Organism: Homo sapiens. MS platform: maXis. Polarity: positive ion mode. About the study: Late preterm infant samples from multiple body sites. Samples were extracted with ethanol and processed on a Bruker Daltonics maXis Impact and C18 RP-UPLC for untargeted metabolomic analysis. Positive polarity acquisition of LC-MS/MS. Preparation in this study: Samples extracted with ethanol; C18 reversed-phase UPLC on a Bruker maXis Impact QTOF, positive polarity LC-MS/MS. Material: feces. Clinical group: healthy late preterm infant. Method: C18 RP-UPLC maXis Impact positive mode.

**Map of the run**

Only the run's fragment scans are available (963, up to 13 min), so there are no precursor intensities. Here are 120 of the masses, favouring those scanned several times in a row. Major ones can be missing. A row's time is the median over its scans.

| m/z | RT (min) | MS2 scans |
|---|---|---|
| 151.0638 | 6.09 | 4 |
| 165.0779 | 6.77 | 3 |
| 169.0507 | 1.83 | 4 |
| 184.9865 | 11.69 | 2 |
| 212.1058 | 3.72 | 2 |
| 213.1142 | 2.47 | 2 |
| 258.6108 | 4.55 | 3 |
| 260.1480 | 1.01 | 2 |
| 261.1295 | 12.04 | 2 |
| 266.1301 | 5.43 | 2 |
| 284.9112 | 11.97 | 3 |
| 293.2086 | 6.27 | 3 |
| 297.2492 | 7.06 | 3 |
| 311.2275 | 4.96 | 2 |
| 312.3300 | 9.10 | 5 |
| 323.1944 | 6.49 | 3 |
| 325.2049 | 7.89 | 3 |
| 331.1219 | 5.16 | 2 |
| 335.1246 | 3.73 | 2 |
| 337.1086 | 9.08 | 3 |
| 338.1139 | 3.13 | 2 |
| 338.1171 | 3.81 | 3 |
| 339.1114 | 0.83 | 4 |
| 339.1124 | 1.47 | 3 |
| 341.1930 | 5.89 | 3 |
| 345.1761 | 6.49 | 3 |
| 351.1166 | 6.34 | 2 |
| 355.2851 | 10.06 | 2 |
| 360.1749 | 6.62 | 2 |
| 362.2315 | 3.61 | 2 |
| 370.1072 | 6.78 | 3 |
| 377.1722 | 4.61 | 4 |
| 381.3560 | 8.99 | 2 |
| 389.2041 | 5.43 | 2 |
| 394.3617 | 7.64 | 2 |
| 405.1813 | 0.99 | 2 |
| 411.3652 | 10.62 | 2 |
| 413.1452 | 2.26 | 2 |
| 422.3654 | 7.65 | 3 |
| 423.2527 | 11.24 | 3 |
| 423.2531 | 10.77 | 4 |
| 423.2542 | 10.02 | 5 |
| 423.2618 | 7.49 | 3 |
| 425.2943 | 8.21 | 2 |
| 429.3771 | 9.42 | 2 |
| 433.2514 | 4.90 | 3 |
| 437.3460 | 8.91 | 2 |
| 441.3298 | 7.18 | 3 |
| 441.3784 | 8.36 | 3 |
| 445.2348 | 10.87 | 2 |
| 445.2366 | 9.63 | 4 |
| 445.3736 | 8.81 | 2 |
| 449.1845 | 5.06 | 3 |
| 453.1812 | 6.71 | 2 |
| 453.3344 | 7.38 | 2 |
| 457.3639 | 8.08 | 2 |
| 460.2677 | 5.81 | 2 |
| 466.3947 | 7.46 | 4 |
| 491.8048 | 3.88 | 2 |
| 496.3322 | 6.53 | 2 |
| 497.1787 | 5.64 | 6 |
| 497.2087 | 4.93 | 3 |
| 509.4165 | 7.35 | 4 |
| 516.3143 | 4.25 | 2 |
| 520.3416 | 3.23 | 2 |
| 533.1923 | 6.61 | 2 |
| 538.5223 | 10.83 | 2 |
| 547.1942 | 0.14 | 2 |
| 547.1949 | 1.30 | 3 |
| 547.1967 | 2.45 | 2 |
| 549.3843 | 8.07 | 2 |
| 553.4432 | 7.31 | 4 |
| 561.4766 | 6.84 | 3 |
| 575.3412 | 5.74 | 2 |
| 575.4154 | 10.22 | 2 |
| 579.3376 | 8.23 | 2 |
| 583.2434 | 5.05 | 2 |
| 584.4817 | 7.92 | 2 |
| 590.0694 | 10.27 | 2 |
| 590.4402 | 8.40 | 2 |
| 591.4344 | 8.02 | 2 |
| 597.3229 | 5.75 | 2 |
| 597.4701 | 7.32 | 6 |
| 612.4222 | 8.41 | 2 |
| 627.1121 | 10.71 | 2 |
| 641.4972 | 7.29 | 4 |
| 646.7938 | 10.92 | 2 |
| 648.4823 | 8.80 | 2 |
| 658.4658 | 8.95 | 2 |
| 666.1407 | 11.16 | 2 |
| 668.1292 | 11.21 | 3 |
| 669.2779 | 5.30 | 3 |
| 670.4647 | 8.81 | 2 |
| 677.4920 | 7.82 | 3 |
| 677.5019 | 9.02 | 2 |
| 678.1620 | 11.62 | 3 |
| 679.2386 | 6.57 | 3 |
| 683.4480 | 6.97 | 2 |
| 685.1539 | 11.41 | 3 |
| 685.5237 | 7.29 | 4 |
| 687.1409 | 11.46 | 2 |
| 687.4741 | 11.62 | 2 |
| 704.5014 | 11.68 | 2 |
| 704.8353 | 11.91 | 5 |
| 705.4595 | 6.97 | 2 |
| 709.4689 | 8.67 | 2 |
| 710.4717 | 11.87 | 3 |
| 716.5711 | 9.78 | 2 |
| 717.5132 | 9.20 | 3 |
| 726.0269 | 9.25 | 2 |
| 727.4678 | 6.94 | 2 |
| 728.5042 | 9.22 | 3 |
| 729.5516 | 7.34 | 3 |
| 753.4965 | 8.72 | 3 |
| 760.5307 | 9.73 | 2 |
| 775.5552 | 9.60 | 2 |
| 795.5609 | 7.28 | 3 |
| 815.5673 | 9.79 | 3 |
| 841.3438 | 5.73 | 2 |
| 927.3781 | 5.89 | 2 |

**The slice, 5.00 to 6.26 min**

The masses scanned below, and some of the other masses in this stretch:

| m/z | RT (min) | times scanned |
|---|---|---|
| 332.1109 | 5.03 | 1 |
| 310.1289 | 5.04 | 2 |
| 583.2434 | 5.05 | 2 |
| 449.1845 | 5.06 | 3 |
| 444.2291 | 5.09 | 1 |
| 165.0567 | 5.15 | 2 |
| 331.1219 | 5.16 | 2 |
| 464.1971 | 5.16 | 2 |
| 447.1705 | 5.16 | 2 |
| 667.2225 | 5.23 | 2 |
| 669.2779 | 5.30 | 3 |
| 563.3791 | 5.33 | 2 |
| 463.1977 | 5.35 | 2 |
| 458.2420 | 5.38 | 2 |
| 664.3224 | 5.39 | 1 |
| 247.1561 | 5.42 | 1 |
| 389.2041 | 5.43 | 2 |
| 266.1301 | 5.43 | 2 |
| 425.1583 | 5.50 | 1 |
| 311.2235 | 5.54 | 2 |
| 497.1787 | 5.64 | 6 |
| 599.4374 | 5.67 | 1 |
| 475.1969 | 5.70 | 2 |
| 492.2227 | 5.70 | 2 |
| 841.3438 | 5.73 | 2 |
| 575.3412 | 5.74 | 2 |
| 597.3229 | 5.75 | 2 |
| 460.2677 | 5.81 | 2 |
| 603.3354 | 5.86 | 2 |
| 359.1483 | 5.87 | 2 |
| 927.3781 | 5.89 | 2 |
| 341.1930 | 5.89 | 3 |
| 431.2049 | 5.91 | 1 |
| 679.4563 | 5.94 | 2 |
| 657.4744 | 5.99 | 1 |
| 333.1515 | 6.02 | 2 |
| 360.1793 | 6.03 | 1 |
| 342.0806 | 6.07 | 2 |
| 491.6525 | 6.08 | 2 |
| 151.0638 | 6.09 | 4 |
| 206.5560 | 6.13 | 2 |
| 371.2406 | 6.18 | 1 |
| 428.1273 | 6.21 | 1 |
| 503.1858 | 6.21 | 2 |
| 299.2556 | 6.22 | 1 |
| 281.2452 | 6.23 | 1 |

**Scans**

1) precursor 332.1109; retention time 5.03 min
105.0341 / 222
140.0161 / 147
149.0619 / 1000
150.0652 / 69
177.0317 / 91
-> Formula candidates: C13H22N3O3S2+ 0.10.

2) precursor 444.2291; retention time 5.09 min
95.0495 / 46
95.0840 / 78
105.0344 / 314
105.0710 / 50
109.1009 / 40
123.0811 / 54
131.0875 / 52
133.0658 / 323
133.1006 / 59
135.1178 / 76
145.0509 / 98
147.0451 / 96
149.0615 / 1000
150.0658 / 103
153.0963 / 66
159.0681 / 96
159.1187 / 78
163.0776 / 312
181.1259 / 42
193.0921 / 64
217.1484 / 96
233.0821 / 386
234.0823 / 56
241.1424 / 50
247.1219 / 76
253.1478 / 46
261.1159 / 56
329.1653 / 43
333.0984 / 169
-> Best ion formula, uncertain: C21H34NO9+. This scan alone may not settle the call.
Fragment ions:
- 95.0495 C6H7O+
- 105.0344 C7H5O+
- 105.0710 C8H9+
- 109.1009 C8H13+
- 123.0811 C8H11O+
- 131.0875 C10H11+
- 133.0658 C9H9O+
- 133.1006 C10H13+
- 135.1178 C10H15+
- 145.0509 C6H9O4+
- 147.0451 C9H7O2+
- 149.0615 C9H9O2+
- 159.1187 C12H15+
- 163.0776 C10H11O2+
- 233.0821 C13H13O4+
- 241.1424 C13H21O4+
- 253.1478 C14H21O4+ (loss of C7H13NO5)

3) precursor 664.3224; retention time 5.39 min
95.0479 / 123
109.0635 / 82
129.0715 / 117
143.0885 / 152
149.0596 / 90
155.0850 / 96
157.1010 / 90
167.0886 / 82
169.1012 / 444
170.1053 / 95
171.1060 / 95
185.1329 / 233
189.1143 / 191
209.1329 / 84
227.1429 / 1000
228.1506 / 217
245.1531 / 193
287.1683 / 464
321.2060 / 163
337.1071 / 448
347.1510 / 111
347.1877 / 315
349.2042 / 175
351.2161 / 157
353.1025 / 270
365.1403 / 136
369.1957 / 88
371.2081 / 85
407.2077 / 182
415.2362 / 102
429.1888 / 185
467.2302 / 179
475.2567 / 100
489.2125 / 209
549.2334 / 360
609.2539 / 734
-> Best ion formula, uncertain: C30H50NO15+. This ion alone may not settle the call.
Fragment ions:
- 95.0479 C6H7O+
- 109.0635 C7H9O+
- 129.0715 C10H9+
- 149.0596 C9H9O2+
- 155.0850 C12H11+
- 157.1010 C12H13+
- 169.1012 C13H13+
- 185.1329 C14H17+
- 189.1143 C9H17O4+
- 209.1329 C16H17+
- 227.1429 C16H19O+
- 245.1531 C16H21O2+
- 321.2060 C19H29O4+
- 337.1071 C20H17O5+
- 347.1510 C19H23O6+
- 347.1877 C20H27O5+
- 349.2042 C20H29O5+
- 353.1025 C20H17O6+
- 365.1403 C22H21O5+
- 369.1957 C19H29O7+
- 371.2081 C19H31O7+
- 407.2077 C22H31O7+
- 415.2362 C21H35O8+
- 467.2302 C24H35O9+ (loss of C6H15NO6)
- 475.2567 C23H39O10+ (loss of C7H11NO5)
- 549.2334 C28H37O11+

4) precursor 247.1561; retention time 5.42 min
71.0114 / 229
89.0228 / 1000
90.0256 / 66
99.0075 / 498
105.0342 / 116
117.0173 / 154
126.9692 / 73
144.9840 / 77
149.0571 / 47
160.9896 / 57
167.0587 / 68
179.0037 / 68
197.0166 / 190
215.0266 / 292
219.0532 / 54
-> Ion C12H23O5+, likely [M+H]+ of C12H22O5; structure open. This scan alone may not settle the call.
Fragment ions:
- 71.0114 C3H3O2+ (loss of C9H20O3)
- 89.0228 C3H5O3+ (loss of C9H18O2)
- 99.0075 C4H3O3+
- 105.0342 C7H5O+
- 117.0173 C4H5O4+ (loss of C8H18O)
Possible structures for C12H22O5 [M+H]+ (probability):
- dibutyl (s)-malate, CCCCOC(=O)CC(O)C(=O)OCCCC, p=0.10
- none of these, p=0.90

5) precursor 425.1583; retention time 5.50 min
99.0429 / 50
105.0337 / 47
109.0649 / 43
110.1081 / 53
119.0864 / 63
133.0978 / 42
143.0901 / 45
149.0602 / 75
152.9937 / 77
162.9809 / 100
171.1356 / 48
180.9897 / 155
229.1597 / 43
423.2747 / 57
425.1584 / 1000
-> Best ion formula, uncertain: C22H26NaO7+. This ion alone may not settle the call.
Fragment ions:
- 105.0337 C7H5O+
- 109.0649 C7H9O+
- 119.0864 C9H11+
- 149.0602 C9H9O2+
- 425.1584 C22H26NaO7+ precursor

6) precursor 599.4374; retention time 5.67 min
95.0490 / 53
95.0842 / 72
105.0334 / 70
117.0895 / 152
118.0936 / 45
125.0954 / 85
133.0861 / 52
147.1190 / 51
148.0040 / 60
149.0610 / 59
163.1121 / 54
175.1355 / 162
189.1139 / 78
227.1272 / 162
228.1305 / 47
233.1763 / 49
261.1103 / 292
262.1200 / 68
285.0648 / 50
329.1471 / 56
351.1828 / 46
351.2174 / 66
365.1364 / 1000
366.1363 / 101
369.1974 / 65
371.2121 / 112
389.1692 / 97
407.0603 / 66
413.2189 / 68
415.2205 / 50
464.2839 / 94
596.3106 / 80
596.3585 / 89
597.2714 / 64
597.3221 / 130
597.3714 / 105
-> Best ion formula, uncertain: C30H63O11+. This scan alone may not settle the call. Some main peaks are unassigned, so the spectrum may be mixed.

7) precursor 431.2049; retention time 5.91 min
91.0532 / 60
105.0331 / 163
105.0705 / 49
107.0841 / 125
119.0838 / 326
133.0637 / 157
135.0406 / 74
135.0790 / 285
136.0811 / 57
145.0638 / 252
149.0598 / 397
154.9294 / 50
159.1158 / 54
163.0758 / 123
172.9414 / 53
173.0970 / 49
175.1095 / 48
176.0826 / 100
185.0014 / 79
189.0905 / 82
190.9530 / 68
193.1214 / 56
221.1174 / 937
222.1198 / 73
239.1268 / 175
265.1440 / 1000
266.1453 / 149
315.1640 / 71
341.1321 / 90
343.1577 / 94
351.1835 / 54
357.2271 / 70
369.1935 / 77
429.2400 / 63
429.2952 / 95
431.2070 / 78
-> Best ion formula, uncertain: C24H31O7+. This scan alone may not settle the call.
Fragment ions:
- 91.0532 C7H7+
- 105.0331 C7H5O+
- 105.0705 C8H9+
- 133.0637 C9H9O+
- 145.0638 C10H9O+
- 149.0598 C9H9O2+
- 159.1158 C12H15+
- 163.0758 C10H11O2+
- 173.0970 C12H13O+
- 189.0905 C12H13O2+
- 193.1214 C12H17O2+
- 221.1174 C13H17O3+
- 239.1268 C13H19O4+ (loss of C11H12O3)
- 265.1440 C15H21O4+ (loss of C9H10O3)
- 315.1640 C19H23O4+ (loss of C5H8O3)
- 343.1577 C20H23O5+ (loss of C4H8O2)
- 351.1835 C19H27O6+ (loss of C5H4O)
- 431.2070 C24H31O7+ precursor

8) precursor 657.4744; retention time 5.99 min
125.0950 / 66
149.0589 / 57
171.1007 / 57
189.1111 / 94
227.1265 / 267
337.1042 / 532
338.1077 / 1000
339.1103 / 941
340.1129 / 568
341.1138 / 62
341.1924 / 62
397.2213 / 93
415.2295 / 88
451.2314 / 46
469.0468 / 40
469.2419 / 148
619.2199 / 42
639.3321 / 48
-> Best ion formula, uncertain: C33H69O12+. This spectrum alone may not be enough to confirm it.

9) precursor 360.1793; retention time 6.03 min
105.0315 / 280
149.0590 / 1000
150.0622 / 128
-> Composition C20H26NO5+; not identified further. This scan alone may not settle the call.
Fragment ions:
- 149.0590 C9H9O2+

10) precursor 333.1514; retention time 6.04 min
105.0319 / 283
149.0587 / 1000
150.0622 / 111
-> [M+NH4]+ of C18H18O5, probably Diethylene glycol dibenzoate, O=C(OCCOCCOC(=O)c1ccccc1)c1ccccc1. The selected precursor is its M+1 isotope peak.

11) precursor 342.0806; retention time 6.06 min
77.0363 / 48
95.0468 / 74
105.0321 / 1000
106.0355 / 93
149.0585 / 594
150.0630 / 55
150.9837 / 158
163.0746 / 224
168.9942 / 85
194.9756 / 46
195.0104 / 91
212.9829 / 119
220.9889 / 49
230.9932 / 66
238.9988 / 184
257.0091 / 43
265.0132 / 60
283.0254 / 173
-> Probably not a sample metabolite as such: calcium adduct ion, CaC17H19N2OCl+.

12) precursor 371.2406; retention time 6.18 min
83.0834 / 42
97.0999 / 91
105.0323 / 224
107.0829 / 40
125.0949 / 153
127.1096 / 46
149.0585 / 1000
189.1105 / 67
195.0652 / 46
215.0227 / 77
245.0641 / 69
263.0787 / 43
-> Best ion formula, uncertain: C20H35O6+. This ion alone may not settle the call.

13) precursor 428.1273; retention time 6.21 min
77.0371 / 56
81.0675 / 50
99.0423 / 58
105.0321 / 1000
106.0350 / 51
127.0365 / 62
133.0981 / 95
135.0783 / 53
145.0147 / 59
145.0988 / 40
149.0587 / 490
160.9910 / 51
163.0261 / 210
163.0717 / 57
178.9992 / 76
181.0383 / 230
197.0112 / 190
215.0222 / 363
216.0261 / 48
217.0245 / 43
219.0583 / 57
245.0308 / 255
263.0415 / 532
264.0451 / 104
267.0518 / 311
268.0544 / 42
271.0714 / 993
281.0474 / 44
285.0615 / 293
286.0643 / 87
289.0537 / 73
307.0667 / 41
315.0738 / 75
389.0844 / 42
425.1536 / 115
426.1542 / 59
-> Formula candidates: C21H22N3O5S+ 0.14.

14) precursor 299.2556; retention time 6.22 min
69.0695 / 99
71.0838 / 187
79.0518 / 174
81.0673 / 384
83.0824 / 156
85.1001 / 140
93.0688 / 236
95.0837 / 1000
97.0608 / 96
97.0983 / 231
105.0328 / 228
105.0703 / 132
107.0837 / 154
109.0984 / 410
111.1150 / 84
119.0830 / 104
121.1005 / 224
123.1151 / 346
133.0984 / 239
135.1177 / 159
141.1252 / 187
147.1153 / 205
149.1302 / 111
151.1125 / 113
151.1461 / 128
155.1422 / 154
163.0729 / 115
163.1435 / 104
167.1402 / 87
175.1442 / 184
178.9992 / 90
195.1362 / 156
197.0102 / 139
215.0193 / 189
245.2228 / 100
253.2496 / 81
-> Composition C18H35O3+; not identified further. This scan alone may not settle the call. Some main peaks are unassigned, so the spectrum may be mixed.

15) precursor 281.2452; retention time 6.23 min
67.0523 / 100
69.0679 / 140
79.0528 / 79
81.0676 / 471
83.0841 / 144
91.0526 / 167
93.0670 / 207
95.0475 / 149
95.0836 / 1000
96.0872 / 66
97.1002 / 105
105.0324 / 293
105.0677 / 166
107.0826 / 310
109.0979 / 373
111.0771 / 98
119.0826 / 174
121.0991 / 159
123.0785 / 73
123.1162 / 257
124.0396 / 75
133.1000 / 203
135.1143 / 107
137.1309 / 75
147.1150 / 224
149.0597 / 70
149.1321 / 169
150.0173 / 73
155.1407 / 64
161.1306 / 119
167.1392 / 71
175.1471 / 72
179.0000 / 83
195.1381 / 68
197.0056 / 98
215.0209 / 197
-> Composition C18H33O2+; not identified further. This scan alone may not settle the call. Some main peaks are unassigned, so the spectrum may be mixed.

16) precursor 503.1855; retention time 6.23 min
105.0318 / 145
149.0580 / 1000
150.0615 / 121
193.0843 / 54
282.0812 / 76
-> Best ion formula, uncertain: C26H31O10+. This scan alone may not settle the call. Some main peaks are unassigned, so the spectrum may be mixed.

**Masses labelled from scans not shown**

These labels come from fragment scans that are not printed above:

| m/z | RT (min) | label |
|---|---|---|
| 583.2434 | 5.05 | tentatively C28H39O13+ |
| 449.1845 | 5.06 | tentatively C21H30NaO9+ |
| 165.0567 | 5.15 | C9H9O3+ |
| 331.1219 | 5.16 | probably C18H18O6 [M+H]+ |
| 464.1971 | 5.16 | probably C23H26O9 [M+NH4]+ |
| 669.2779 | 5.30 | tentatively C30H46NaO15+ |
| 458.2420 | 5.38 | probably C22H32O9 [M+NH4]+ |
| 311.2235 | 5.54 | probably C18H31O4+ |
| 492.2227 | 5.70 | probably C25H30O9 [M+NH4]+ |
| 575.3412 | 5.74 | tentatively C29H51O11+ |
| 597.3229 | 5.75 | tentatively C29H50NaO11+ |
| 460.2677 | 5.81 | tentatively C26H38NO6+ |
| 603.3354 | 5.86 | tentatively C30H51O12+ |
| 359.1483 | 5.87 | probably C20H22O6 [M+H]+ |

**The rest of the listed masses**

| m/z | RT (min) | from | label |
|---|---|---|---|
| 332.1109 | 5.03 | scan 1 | not assigned |
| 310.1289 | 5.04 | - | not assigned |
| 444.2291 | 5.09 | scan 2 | tentatively C21H34NO9+ |
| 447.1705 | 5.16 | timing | probably [M+H]+ of the molecule that gives 464.1971 (C23H26O9) |
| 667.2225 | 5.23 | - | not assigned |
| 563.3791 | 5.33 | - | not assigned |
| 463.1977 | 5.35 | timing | probably [M+Na]+ of the molecule that gives 458.2420 (C22H32O9) |
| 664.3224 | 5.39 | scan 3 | tentatively C30H50NO15+ |
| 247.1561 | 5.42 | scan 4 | probably C12H22O5 [M+H]+ |
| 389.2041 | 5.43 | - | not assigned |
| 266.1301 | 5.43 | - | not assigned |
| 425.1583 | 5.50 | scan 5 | tentatively C22H26NaO7+ |
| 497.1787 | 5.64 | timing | probably [M+Na]+ of the molecule that gives 492.2227 (C25H30O9) |
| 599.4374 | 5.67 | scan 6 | tentatively C30H63O11+ (the spectrum may be mixed) |
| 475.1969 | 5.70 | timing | probably [M+H]+ of the molecule that gives 492.2227 (C25H30O9) |
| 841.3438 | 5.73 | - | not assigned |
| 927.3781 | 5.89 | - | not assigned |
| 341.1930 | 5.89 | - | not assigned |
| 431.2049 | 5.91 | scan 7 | tentatively C24H31O7+ |
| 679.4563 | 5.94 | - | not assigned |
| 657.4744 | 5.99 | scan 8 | tentatively C33H69O12+ |
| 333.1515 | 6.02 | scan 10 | perhaps an isotope peak of C18H22NO5+ |
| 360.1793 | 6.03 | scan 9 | probably C20H26NO5+ |
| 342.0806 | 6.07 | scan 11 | probably a calcium adduct ion |
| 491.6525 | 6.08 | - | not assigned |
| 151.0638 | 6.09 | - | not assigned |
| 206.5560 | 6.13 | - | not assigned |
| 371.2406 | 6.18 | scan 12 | tentatively C20H35O6+ |
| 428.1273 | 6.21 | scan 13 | not assigned |
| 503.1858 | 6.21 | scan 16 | tentatively C26H31O10+ (the spectrum may be mixed) |
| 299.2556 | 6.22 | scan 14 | probably C18H35O3+ (the spectrum may be mixed) |
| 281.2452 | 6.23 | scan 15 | probably C18H33O2+ (the spectrum may be mixed) |

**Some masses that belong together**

- At 5.16 min, 2 masses probably come from one molecule, C23H26O9: 464.1971 [M+NH4]+ and 447.1705 [M+H]+.
- At 5.38 min, 2 masses probably come from one molecule, C22H32O9: 458.2420 [M+NH4]+ and 463.1977 [M+Na]+.
- At 5.70 min, 3 masses probably come from one molecule, C25H30O9: 492.2227 [M+NH4]+, 475.1969 [M+H]+ and 497.1787 [M+Na]+.